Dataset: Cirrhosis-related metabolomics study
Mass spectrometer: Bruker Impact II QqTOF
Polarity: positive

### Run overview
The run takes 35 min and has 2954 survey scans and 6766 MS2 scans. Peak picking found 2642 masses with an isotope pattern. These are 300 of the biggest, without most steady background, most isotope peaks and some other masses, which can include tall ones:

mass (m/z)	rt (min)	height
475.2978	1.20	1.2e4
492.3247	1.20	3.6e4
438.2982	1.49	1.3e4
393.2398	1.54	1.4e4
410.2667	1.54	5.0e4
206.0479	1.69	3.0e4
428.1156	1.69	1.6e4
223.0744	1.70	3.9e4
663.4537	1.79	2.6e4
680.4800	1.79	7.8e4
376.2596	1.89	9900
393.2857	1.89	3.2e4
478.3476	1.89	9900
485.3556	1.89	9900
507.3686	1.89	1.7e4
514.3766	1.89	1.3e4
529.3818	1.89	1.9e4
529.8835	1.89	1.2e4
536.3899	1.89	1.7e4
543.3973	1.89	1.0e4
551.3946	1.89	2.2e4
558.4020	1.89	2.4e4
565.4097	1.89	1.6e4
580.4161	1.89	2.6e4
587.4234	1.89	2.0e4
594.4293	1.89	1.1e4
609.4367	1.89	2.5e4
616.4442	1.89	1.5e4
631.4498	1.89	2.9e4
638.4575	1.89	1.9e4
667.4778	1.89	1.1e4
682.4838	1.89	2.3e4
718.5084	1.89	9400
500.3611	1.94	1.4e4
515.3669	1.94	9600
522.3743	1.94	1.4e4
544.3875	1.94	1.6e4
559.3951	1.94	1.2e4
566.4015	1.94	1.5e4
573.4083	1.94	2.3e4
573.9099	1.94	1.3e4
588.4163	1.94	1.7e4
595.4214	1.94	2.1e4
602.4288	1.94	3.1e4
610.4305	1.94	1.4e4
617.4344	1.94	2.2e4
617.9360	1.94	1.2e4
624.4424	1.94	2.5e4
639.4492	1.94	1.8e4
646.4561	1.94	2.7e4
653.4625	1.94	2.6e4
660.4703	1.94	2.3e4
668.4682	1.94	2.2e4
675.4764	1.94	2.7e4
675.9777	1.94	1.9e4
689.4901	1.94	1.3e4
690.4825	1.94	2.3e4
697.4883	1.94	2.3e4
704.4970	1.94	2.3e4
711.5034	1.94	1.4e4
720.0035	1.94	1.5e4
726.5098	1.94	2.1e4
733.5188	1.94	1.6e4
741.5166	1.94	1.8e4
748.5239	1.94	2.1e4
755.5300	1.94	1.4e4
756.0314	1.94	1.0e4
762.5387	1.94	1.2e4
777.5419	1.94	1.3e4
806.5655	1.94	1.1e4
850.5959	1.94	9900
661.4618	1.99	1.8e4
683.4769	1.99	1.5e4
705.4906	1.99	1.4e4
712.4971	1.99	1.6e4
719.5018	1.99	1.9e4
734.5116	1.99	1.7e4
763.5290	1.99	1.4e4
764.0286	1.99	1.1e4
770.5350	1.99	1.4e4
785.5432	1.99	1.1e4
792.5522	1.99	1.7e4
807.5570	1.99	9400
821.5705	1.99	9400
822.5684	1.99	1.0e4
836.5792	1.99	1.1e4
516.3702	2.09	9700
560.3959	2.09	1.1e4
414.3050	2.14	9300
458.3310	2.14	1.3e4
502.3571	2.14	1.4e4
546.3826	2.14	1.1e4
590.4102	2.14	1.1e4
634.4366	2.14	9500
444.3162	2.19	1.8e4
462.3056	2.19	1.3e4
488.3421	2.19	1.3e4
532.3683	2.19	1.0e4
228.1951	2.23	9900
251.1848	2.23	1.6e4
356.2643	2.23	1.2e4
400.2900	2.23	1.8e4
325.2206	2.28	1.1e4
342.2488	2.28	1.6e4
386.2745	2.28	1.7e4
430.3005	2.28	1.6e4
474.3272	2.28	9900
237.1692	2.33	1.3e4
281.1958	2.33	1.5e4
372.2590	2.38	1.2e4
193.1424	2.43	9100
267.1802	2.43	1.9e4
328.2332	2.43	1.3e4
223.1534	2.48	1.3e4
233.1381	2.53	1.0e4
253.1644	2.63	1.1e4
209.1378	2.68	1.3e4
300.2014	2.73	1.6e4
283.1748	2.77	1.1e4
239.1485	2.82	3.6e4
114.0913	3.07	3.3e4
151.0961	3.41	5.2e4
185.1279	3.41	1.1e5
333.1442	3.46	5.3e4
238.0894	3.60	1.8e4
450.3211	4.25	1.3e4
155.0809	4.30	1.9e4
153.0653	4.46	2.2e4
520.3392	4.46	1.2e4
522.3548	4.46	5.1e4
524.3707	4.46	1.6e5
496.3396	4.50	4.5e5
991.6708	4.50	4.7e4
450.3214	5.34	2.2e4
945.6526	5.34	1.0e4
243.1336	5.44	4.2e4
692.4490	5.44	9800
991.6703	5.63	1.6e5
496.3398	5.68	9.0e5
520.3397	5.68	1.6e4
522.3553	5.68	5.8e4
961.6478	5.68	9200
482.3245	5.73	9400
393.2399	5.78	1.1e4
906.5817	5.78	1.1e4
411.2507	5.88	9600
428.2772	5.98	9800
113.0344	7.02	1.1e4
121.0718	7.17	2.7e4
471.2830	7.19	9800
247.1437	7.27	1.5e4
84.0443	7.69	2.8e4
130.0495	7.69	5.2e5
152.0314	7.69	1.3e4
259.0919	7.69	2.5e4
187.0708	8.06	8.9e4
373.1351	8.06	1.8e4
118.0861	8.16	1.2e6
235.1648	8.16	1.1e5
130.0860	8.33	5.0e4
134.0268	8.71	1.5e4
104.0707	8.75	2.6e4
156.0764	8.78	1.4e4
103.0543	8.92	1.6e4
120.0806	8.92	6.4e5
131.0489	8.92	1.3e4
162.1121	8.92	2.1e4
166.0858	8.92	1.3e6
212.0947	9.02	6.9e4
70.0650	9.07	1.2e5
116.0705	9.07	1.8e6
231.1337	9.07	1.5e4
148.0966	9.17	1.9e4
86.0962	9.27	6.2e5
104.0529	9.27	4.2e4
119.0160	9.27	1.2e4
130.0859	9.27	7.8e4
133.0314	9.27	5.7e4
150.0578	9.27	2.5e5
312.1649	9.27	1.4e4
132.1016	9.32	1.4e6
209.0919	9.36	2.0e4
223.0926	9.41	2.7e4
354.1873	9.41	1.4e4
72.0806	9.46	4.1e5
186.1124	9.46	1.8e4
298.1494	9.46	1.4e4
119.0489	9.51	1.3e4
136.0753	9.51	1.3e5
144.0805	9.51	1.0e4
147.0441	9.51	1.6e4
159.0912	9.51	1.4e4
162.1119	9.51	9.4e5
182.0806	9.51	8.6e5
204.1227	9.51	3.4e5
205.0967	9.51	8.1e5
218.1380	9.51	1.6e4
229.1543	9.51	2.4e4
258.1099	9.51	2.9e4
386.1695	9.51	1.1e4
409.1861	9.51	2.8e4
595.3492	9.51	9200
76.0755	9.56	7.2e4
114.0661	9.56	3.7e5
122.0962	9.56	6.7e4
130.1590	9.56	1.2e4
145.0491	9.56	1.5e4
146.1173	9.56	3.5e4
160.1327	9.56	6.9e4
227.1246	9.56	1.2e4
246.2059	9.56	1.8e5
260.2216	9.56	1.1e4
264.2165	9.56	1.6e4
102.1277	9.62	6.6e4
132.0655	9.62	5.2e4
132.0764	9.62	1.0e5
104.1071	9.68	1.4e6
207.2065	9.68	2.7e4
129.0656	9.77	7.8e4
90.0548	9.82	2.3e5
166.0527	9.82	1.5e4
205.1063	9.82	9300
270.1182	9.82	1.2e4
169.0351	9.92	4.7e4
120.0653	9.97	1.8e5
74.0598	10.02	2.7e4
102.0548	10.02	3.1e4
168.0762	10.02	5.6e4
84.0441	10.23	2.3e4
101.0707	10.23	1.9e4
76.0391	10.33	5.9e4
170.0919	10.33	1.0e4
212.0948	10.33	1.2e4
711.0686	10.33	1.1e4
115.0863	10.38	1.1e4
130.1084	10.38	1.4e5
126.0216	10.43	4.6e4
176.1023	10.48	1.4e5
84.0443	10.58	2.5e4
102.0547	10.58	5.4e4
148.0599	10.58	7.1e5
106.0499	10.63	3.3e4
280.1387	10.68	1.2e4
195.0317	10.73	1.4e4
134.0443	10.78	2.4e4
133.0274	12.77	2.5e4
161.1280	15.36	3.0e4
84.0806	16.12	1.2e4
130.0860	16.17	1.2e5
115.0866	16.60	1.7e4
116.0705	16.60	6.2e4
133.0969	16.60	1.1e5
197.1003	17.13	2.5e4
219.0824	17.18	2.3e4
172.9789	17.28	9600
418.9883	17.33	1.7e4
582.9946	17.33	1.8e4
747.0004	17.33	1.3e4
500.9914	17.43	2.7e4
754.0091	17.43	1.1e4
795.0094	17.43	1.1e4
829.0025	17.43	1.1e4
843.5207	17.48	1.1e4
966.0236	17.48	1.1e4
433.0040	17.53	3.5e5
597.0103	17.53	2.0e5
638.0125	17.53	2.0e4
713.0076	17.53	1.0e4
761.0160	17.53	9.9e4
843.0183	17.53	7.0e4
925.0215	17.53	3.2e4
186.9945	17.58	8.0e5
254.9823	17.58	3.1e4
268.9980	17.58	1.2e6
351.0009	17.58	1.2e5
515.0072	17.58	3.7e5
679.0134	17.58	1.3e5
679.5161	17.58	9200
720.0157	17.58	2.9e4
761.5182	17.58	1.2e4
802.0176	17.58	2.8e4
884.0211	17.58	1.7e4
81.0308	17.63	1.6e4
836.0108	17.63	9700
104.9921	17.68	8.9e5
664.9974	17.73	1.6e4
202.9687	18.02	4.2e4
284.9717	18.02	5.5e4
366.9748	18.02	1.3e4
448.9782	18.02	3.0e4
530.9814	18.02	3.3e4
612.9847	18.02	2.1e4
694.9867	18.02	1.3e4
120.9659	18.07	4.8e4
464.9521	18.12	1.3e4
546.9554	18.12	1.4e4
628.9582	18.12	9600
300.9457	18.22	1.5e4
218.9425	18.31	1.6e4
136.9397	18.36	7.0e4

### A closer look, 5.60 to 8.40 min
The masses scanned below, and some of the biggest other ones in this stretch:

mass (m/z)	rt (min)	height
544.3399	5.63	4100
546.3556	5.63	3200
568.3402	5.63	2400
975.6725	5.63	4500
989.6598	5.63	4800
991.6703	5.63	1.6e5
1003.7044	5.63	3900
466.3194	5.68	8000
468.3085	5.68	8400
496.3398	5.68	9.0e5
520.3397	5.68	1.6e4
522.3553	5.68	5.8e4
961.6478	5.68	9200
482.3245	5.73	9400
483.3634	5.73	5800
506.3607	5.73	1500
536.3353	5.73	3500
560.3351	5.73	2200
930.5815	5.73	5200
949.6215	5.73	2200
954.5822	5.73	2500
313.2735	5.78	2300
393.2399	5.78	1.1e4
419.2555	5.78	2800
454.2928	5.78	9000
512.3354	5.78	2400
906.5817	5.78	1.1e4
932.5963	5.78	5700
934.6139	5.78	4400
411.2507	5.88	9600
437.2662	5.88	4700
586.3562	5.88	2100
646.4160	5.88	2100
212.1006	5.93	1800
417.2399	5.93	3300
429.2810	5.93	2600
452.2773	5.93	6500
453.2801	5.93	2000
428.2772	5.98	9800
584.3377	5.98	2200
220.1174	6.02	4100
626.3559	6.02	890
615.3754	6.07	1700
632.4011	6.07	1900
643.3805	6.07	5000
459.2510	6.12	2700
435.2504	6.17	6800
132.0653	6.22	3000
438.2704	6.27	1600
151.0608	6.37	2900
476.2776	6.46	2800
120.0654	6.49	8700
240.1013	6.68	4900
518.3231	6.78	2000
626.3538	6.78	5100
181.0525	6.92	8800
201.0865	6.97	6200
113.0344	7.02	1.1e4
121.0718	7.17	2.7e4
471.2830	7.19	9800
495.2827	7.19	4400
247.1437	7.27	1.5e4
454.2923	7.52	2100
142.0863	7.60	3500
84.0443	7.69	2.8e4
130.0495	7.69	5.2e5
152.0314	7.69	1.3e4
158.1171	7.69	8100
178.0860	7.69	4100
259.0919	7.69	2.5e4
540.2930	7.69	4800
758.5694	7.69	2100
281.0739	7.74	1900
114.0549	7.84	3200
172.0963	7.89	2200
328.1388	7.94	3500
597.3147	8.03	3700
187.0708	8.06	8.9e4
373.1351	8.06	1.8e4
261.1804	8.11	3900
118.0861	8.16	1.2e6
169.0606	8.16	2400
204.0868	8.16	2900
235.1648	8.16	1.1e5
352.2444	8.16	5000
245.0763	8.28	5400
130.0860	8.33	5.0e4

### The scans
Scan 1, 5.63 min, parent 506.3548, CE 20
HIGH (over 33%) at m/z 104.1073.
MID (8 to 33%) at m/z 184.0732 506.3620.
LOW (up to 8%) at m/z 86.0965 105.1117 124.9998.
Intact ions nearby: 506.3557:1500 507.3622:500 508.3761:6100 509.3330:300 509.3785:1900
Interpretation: [M+H]+ of LPC O-18:2, C26H52NO6P.
Peaks: m/z 86.0965 C5H12N+; m/z 104.1073 C5H14NO+; m/z 184.0732 C5H15NO4P+; m/z 506.3620 C26H53NO6P+ (precursor)

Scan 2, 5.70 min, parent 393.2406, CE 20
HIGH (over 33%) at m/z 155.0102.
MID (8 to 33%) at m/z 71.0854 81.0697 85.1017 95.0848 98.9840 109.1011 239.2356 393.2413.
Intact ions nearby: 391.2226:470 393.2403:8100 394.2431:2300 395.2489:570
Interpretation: Ion formula C19H38O6P+; adduct and structure open.
Peaks: m/z 71.0854 C5H11+; m/z 81.0697 C6H9+; m/z 85.1017 C6H13+; m/z 95.0848 C7H11+; m/z 98.9840 H4O4P+; m/z 109.1011 C8H13+; m/z 155.0102 C3H8O5P+; m/z 239.2356 C16H31O+; m/z 393.2413 C19H38O6P+ (precursor)
Chance of each structure for C19H37O6P [M+H]+: CPA(16:0/0:0), CCCCCCCCCCCCCCCC(=O)OCC1COP(=O)(O)O1 (46%); something else (54%)

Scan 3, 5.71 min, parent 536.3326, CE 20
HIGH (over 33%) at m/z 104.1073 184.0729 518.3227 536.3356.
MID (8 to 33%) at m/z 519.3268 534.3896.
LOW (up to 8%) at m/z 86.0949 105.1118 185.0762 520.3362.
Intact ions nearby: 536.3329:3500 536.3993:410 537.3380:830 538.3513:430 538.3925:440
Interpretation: Likely formula C26H50NO8P ([M+H]+, ion C26H51NO8P+). Class: Glycerophospholipids.
Peaks: m/z 86.0949 C5H12N+; m/z 104.1073 C5H14NO+; m/z 184.0729 C5H15NO4P+; m/z 518.3227 C26H49NO7P+ (H2O lost); m/z 536.3356 C26H51NO8P+ (precursor)

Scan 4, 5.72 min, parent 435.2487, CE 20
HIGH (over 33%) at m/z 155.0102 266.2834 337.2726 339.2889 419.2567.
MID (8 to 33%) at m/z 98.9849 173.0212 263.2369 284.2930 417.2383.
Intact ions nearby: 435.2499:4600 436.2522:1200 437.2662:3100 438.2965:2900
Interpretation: Tentatively the lipid LPA 18:2 (C21H39O7P, [M+H]+).
Peaks: m/z 98.9849 H4O4P+; m/z 155.0102 C3H8O5P+; m/z 263.2369 C18H31O+; m/z 337.2726 C21H37O3+ (H3PO4 lost); m/z 339.2889 C21H39O3+ (HO4P lost); m/z 417.2383 C21H38O6P+ (H2O lost)

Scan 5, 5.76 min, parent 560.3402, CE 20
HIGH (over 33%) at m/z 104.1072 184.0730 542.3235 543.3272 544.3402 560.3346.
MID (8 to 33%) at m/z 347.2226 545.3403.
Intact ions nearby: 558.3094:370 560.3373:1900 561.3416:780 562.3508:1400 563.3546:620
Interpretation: Probably LPC 20:4;O, C28H50NO8P, as [M+H]+.
Peaks: m/z 104.1072 C5H14NO+; m/z 184.0730 C5H15NO4P+; m/z 347.2226 C21H31O4+; m/z 542.3235 C28H49NO7P+ (H2O lost); m/z 560.3346 C28H51NO8P+ (precursor)

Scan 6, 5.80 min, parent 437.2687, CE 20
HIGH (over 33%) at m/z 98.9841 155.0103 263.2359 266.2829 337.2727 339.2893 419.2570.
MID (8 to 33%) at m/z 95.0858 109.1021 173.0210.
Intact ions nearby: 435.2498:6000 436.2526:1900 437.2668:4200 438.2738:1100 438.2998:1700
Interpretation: Likely formula C21H41O7P ([M+H]+, ion C21H42O7P+).
Peaks: m/z 95.0858 C7H11+; m/z 98.9841 H4O4P+; m/z 109.1021 C8H13+; m/z 155.0103 C3H8O5P+; m/z 173.0210 C3H10O6P+; m/z 263.2359 C18H31O+; m/z 337.2727 C21H37O3+; m/z 339.2893 C21H39O3+ (H3PO4 lost); m/z 419.2570 C21H40O6P+ (H2O lost)

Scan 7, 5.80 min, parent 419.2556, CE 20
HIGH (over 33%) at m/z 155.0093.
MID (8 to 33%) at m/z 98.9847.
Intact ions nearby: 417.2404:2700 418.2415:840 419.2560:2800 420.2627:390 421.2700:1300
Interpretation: Comes out with scan 6, and the two masses fit one molecule, C21H41O7P, as [M+H]+ there and [M+H-H2O]+ here. So this ion is probably C21H40O6P+.
Peaks: m/z 98.9847 H4O4P+; m/z 155.0093 C3H8O5P+

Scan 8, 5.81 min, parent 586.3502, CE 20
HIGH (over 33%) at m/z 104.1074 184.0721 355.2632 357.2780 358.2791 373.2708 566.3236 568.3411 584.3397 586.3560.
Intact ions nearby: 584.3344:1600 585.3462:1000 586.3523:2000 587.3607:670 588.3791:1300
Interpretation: Tentatively the lipid PC 22:4 (C30H52NO8P, [M+H]+). The call may need more than this one scan.
Peaks: m/z 104.1074 C5H14NO+; m/z 184.0721 C5H15NO4P+; m/z 357.2780 C24H37O2+; m/z 373.2708 C24H37O3+; m/z 568.3411 C30H51NO7P+ (H2O lost); m/z 586.3560 C30H53NO8P+ (precursor)

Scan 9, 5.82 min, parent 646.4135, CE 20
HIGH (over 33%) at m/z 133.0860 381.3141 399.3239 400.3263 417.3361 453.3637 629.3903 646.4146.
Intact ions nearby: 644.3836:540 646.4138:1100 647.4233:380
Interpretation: Ion formula probably C33H60NO11+.

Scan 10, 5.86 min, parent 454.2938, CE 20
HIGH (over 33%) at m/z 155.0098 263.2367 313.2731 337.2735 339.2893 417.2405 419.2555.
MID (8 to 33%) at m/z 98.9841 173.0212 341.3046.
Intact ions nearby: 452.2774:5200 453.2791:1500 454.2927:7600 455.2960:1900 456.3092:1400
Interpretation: Elutes with scan 6, and the two masses fit one molecule, C21H41O7P, as [M+H]+ there and [M+NH4]+ here. Without that clue: Tentatively the lipid LPE 16:0 (C21H44NO7P, [M+H]+). A better scan would help confirm this.
Peaks: m/z 98.9841 H4O4P+; m/z 155.0098 C3H8O5P+; m/z 263.2367 C18H31O+; m/z 313.2731 C19H37O3+; m/z 419.2555 C21H40O6P+ (H2O + NH3 lost)

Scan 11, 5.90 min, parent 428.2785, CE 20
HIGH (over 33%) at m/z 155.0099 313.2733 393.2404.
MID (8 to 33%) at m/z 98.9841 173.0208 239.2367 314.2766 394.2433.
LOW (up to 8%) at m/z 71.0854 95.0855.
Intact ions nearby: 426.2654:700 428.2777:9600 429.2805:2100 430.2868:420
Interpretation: Ion formula C19H43NO7P+; adduct and structure open.
Peaks: m/z 71.0854 C5H11+; m/z 95.0855 C7H11+; m/z 98.9841 H4O4P+; m/z 155.0099 C3H8O5P+; m/z 173.0208 C3H10O6P+; m/z 239.2367 C16H31O+; m/z 393.2404 C19H38O6P+ (H2O + NH3 lost)

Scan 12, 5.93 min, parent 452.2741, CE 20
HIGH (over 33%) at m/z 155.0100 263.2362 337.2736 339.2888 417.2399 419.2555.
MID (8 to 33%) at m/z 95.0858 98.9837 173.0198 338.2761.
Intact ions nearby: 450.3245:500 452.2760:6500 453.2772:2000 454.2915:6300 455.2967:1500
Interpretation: Ion formula probably C21H43NO7P+.
Peaks: m/z 95.0858 C7H11+; m/z 98.9837 H4O4P+; m/z 155.0100 C3H8O5P+; m/z 173.0198 C3H10O6P+; m/z 263.2362 C18H31O+; m/z 417.2399 C21H38O6P+ (H2O + NH3 lost)

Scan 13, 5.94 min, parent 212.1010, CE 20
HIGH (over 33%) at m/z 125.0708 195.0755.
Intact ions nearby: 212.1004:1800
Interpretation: Likely formula C9H13N3O3 ([M+H]+, ion C9H14N3O3+).
Peaks: m/z 125.0708 C6H9N2O+ (C3H5NO2 lost); m/z 195.0755 C9H11N2O3+ (NH3 lost)

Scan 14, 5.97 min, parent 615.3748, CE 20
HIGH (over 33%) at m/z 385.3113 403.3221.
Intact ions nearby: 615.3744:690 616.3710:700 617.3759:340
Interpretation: Likely formula C32H54O11 ([M+H]+, ion C32H55O11+). A better scan would help confirm this.
Peaks: m/z 385.3113 C26H41O2+; m/z 403.3221 C26H43O3+

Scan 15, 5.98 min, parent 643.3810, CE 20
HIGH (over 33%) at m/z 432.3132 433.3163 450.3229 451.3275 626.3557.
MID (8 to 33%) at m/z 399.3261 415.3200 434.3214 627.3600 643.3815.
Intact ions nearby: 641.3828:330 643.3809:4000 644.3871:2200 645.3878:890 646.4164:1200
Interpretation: Likely formula C32H51NO11 ([M+NH4]+, ion C32H55N2O11+).
Peaks: m/z 399.3261 C27H43O2+; m/z 450.3229 C26H44NO5+; m/z 626.3557 C32H52NO11+ (NH3 lost); m/z 643.3815 C32H55N2O11+ (precursor)
Chance of each structure for C32H51NO11 [M+NH4]+: Glycochenodeoxycholic acid 3-glucuronide, CC(CCC(=O)NCC(=O)O)C1CCC2C3C(O)CC4CC(OC5OC(C(=O)O)C(O)C(O)C5O)CCC4(C)C3CCC12C (18%); CC(CCC(=O)NCC(=O)O)C1CCC2C3CCC4CC(OC5OC(C(=O)O)C(O)C(O)C5O)CCC4(C)C3CC(O)C12C (in silico) (7%); something else (75%)

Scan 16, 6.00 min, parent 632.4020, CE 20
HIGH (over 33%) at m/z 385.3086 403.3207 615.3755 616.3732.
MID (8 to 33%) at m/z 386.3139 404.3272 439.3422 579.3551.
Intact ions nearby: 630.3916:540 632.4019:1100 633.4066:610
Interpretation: Appears at about the same time as scan 14, and the two masses fit one molecule, C32H54O11, as [M+H]+ there and [M+NH4]+ here. That would make the ion C32H58NO11+.
Peaks: m/z 403.3207 C26H43O3+; m/z 439.3422 C26H47O5+; m/z 579.3551 C32H51O9+ (2 H2O + NH3 lost); m/z 615.3755 C32H55O11+ (NH3 lost); m/z 616.3732 C31H54NO11+ (CH4 lost)

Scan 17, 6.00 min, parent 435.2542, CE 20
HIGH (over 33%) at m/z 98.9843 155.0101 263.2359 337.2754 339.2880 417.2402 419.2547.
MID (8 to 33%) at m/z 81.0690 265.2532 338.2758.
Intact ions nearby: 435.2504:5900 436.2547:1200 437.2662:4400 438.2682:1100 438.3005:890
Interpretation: Tentatively the lipid LPA 18:2 (C21H39O7P, [M+H]+).
Peaks: m/z 81.0690 C6H9+; m/z 98.9843 H4O4P+; m/z 155.0101 C3H8O5P+; m/z 263.2359 C18H31O+; m/z 265.2532 C18H33O+; m/z 337.2754 C21H37O3+ (H3PO4 lost); m/z 339.2880 C21H39O3+ (HO4P lost); m/z 417.2402 C21H38O6P+ (H2O lost)

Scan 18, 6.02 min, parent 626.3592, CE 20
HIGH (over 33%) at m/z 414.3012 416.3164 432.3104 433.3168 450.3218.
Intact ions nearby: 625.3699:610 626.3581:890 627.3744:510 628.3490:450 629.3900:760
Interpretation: Comes out with scan 15, and together they fit one molecule, C32H51NO11, as [M+NH4]+ there and [M+H]+ here. So this ion is probably C32H52NO11+.
Peaks: m/z 414.3012 C26H40NO3+; m/z 416.3164 C26H42NO3+; m/z 432.3104 C26H42NO4+; m/z 433.3168 C23H45O7+; m/z 450.3218 C26H44NO5+
Chance of each structure for C32H51NO11 [M+H]+: Glycochenodeoxycholic acid 3-glucuronide, CC(CCC(=O)NCC(=O)O)C1CCC2C3C(O)CC4CC(OC5OC(C(=O)O)C(O)C(O)C5O)CCC4(C)C3CCC12C (19%); CC(CCC(=O)NCC(=O)O)C1CCC2C3CCC4CC(OC5OC(C(=O)O)C(O)C(O)C5O)CCC4(C)C3CC(O)C12C (in silico) (3%); something else (78%)

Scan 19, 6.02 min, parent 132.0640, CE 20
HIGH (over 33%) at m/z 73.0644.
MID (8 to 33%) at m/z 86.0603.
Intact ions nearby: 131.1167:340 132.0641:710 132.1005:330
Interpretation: Likely formula C5H9NO3 ([M+H]+, ion C5H10NO3+).
Peaks: m/z 73.0644 C4H9O+ (CHNO2 lost); m/z 86.0603 C4H8NO+ (CH2O2 lost)
Chance of each structure for C5H9NO3 [M+H]+: N-acetylalanine, CC(=O)NC(C)C(=O)O (18%); 4-hydroxybut-2-enyl carbamate, NC(=O)OCC=CCO (6%); 4-hydroxyproline, O=C(O)C1CC(O)CN1 (6%); something else (70%)

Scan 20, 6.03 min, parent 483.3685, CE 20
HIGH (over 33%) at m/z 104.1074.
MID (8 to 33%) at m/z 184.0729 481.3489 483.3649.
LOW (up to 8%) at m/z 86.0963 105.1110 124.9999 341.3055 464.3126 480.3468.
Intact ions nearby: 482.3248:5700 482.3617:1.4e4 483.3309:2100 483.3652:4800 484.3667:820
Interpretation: Tentatively the lipid LPC O-16:0 (C24H52NO6P, [M+H]+). What was isolated is the M+1 isotope of that ion.

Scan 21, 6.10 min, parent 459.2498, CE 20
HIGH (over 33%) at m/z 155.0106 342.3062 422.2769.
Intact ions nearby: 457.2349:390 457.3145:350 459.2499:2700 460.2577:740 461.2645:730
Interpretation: Ion formula probably C21H41NaO7P+. This ion alone may not settle the call. Much of the strong signal is not assigned to this ion.

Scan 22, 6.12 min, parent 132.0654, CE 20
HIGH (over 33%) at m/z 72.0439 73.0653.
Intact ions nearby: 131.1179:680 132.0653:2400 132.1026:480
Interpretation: Likely formula C5H9NO3 ([M+H]+, ion C5H10NO3+).
Peaks: m/z 72.0439 C3H6NO+ (C2H4O2 lost); m/z 73.0653 C4H9O+ (CHNO2 lost)

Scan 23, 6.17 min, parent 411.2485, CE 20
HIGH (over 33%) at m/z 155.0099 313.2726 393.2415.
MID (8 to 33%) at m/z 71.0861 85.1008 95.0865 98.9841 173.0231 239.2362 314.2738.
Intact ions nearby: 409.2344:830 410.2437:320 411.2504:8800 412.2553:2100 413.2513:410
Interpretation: Probably LPA 16:0, C19H39O7P, as [M+H]+.
Peaks: m/z 71.0861 C5H11+; m/z 85.1008 C6H13+; m/z 95.0865 C7H11+; m/z 98.9841 H4O4P+; m/z 155.0099 C3H8O5P+; m/z 239.2362 C16H31O+; m/z 313.2726 C19H37O3+ (H3PO4 lost); m/z 393.2415 C19H38O6P+ (H2O lost)

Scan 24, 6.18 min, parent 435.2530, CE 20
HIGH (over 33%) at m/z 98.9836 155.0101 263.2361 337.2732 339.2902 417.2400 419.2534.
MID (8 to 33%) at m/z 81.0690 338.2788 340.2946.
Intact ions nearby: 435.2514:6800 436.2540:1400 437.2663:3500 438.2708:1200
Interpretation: Tentatively the lipid LPA 18:2 (C21H39O7P, [M+H]+).
Peaks: m/z 81.0690 C6H9+; m/z 98.9836 H4O4P+; m/z 155.0101 C3H8O5P+; m/z 263.2361 C18H31O+; m/z 337.2732 C21H37O3+ (H3PO4 lost); m/z 339.2902 C21H39O3+ (HO4P lost); m/z 417.2400 C21H38O6P+ (H2O lost)

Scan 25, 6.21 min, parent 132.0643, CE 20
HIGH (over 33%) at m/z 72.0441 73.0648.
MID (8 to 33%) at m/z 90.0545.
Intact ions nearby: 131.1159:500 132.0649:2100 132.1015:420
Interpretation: Likely formula C5H9NO3 ([M+H]+, ion C5H10NO3+). A better scan would help confirm this.
Peaks: m/z 72.0441 C3H6NO+ (C2H4O2 lost); m/z 73.0648 C4H9O+ (CHNO2 lost); m/z 90.0545 C3H8NO2+ (C2H2O lost)
Chance of each structure for C5H9NO3 [M+H]+: N-Acetyl-beta-alanine, CC(=O)NCCC(=O)O (7%); N-acetylalanine, CC(=O)NC(C)C(=O)O (3%); something else (90%)

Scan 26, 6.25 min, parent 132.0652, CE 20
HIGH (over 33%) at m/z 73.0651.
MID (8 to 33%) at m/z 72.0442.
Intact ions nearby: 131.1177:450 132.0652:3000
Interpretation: Likely formula C5H9NO3 ([M+H]+, ion C5H10NO3+).
Peaks: m/z 72.0442 C3H6NO+ (C2H4O2 lost); m/z 73.0651 C4H9O+ (CHNO2 lost)

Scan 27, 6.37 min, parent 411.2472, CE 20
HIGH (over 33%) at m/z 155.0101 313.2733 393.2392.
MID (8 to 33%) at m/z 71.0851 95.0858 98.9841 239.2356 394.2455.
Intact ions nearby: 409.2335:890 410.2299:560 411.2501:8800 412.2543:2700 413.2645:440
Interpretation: Probably LPA 16:0, C19H39O7P, as [M+H]+.
Peaks: m/z 71.0851 C5H11+; m/z 95.0858 C7H11+; m/z 98.9841 H4O4P+; m/z 155.0101 C3H8O5P+; m/z 239.2356 C16H31O+; m/z 313.2733 C19H37O3+ (H3PO4 lost); m/z 393.2392 C19H38O6P+ (H2O lost)

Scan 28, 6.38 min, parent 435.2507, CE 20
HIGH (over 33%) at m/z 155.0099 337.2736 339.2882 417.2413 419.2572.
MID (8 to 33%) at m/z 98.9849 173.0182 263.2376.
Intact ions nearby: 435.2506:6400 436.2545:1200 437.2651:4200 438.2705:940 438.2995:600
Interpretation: Probably LPA 18:2, C21H39O7P, as [M+H]+.
Peaks: m/z 98.9849 H4O4P+; m/z 155.0099 C3H8O5P+; m/z 263.2376 C18H31O+; m/z 337.2736 C21H37O3+ (H3PO4 lost); m/z 339.2882 C21H39O3+ (HO4P lost); m/z 417.2413 C21H38O6P+ (H2O lost)

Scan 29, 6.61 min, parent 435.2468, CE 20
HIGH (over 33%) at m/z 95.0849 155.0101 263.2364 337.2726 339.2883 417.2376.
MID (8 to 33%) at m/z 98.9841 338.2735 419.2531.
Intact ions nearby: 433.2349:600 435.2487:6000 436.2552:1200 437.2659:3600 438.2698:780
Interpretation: Tentatively the lipid LPA 18:2 (C21H39O7P, [M+H]+).
Peaks: m/z 95.0849 C7H11+; m/z 98.9841 H4O4P+; m/z 155.0101 C3H8O5P+; m/z 263.2364 C18H31O+; m/z 337.2726 C21H37O3+ (H3PO4 lost); m/z 339.2883 C21H39O3+ (HO4P lost); m/z 417.2376 C21H38O6P+ (H2O lost)

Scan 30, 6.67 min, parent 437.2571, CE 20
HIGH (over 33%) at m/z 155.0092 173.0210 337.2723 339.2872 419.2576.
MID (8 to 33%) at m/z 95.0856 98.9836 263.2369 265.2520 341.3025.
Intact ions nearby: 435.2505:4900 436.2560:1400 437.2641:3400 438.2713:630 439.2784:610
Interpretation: Tentatively the lipid LPA 18:2 (C21H39O7P, [M+H]+). What was isolated is the M+2 isotope of that ion.

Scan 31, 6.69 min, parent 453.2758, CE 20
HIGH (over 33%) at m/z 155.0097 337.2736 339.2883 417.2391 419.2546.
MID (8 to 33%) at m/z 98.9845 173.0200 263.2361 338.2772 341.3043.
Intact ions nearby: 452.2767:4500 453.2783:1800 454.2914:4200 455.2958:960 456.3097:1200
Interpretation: Ion formula probably C21H43NO7P+. What was isolated is the M+1 isotope of that ion.

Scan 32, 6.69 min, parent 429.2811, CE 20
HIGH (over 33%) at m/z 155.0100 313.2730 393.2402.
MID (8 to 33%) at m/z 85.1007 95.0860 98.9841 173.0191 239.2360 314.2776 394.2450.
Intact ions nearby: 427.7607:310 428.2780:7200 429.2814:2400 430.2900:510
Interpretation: Ion formula probably C19H43NO7P+. What was isolated is the M+1 isotope of that ion.

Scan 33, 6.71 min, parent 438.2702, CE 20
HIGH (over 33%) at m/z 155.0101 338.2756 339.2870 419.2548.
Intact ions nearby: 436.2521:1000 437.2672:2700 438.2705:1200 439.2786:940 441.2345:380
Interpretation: Probably LPA 18:1, C21H41O7P, as [M+H]+. What was isolated is the M+1 isotope of that ion.

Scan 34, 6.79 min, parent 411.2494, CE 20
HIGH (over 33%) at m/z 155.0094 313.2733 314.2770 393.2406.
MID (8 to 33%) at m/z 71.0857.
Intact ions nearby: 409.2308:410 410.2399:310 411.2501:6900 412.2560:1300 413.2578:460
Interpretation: Probably LPA 16:0, C19H39O7P, as [M+H]+.
Peaks: m/z 71.0857 C5H11+; m/z 155.0094 C3H8O5P+; m/z 313.2733 C19H37O3+ (H3PO4 lost); m/z 393.2406 C19H38O6P+ (H2O lost)

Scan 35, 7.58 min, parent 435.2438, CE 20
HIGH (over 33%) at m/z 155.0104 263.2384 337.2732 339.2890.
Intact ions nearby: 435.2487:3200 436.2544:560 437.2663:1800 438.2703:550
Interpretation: Probably LPA 18:2, C21H39O7P, as [M+H]+.
Peaks: m/z 155.0104 C3H8O5P+; m/z 263.2384 C18H31O+; m/z 337.2732 C21H37O3+ (H3PO4 lost); m/z 339.2890 C21H39O3+ (HO4P lost)

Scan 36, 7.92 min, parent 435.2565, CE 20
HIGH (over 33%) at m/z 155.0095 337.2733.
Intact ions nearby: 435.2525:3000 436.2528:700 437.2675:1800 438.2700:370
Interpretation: Tentatively the lipid LPA 18:2 (C21H39O7P, [M+H]+).
Peaks: m/z 155.0095 C3H8O5P+; m/z 337.2733 C21H37O3+ (H3PO4 lost)

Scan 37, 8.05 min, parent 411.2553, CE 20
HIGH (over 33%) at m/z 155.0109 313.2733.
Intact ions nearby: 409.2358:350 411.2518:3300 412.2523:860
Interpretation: Probably LPA 16:0, C19H39O7P, as [M+H]+.
Peaks: m/z 313.2733 C19H37O3+ (H3PO4 lost)

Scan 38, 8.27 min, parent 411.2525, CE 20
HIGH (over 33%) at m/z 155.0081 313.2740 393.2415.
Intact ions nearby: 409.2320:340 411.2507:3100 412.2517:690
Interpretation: Probably LPA 16:0, C19H39O7P, as [M+H]+.
Peaks: m/z 313.2740 C19H37O3+ (H3PO4 lost); m/z 393.2415 C19H38O6P+ (H2O lost)

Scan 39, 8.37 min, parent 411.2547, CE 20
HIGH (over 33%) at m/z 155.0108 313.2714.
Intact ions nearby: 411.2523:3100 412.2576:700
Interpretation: Probably LPA 16:0, C19H39O7P, as [M+H]+.
Peaks: m/z 313.2714 C19H37O3+ (H3PO4 lost)

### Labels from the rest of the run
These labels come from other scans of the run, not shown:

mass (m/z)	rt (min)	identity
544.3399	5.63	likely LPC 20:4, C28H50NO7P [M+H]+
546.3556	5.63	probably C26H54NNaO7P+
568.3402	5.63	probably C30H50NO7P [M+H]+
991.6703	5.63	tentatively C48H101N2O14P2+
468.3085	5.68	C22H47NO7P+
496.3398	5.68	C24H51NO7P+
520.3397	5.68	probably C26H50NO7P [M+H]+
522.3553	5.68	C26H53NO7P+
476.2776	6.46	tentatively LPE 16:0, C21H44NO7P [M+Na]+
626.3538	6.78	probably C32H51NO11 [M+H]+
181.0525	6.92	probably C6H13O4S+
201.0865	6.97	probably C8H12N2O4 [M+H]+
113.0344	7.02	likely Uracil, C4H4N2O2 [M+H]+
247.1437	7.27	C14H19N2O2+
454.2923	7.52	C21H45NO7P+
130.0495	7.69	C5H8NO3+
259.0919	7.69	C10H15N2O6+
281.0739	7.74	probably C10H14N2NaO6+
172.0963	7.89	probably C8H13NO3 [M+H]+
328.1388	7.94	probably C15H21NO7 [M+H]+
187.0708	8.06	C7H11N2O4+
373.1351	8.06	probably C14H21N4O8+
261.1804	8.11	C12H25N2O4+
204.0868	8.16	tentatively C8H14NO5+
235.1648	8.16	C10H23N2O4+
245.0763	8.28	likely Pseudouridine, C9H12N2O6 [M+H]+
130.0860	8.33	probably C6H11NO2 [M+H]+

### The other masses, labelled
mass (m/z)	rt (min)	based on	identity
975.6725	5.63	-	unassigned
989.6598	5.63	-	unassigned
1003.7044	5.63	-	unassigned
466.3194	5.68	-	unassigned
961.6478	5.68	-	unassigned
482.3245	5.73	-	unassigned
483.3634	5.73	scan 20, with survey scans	probably an isotope peak of 482.3604
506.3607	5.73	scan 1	LPC O-18:2, C26H52NO6P [M+H]+
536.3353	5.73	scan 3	probably C26H50NO8P [M+H]+
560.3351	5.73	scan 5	likely LPC 20:4;O, C28H50NO8P [M+H]+
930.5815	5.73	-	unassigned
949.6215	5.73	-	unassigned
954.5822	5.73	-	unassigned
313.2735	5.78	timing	probably an in-source fragment of the molecule that gives 411.2507 (likely LPA 16:0)
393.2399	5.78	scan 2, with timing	C19H38O6P+, probably an in-source fragment of the molecule that gives 411.2507 (likely LPA 16:0)
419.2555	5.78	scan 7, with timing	C21H40O6P+, probably an in-source fragment of the molecule that gives 454.2928 (tentatively LPE 16:0)
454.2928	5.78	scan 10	tentatively LPE 16:0, C21H44NO7P [M+H]+
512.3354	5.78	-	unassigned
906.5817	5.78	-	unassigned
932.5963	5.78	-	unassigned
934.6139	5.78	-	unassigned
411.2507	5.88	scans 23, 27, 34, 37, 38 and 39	likely LPA 16:0, C19H39O7P [M+H]+
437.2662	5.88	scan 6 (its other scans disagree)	probably C21H41O7P [M+H]+
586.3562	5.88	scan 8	tentatively PC 22:4, C30H52NO8P [M+H]+
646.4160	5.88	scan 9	tentatively C33H60NO11+
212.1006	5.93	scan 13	probably C9H13N3O3 [M+H]+
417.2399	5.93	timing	probably an in-source fragment of the molecule that gives 452.2773 (tentatively C21H43NO7P+)
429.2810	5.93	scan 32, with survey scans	probably an isotope peak of 428.2772
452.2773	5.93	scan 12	tentatively C21H43NO7P+
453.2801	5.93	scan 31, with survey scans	probably an isotope peak of 452.2773
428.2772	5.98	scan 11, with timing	probably [M+NH4]+ of the molecule that gives 411.2507 (likely LPA 16:0)
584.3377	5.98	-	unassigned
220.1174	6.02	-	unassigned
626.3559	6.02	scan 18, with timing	probably [M+H]+ of the molecule that gives 643.3805 (C32H51NO11)
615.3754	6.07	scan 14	probably C32H54O11 [M+H]+
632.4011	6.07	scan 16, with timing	probably [M+NH4]+ of the molecule that gives 615.3754 (C32H54O11)
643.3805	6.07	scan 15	probably C32H51NO11 [M+NH4]+
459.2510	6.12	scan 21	tentatively C21H41NaO7P+ (the spectrum may be mixed)
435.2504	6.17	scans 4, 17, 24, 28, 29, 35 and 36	likely LPA 18:2, C21H39O7P [M+H]+
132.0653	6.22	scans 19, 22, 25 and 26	probably C5H9NO3 [M+H]+
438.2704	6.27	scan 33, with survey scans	probably an isotope peak of 437.2662
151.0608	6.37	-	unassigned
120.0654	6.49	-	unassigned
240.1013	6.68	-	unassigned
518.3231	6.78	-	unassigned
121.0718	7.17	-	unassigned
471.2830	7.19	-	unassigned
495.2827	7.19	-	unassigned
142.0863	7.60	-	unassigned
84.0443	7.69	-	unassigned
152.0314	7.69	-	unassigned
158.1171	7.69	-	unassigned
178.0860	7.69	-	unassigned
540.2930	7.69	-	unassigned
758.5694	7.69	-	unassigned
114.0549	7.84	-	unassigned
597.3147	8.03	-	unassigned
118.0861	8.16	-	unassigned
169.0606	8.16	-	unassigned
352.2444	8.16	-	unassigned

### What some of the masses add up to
- At 5.78 min, 2 masses probably come from one molecule, tentatively LPE 16:0 (C21H44NO7P): 454.2928 [M+H]+ and 419.2555 fragment.
- At 5.88 min, 4 masses probably come from one molecule, likely LPA 16:0 (C19H39O7P): 411.2507 [M+H]+, 428.2772 [M+NH4]+, 313.2735 fragment and 393.2399 fragment.
- At 6.07 min, 2 masses probably come from one molecule, C32H51NO11: 643.3805 [M+NH4]+ and 626.3559 [M+H]+.
- At 6.07 min, 2 masses probably come from one molecule, C32H54O11: 615.3754 [M+H]+ and 632.4011 [M+NH4]+.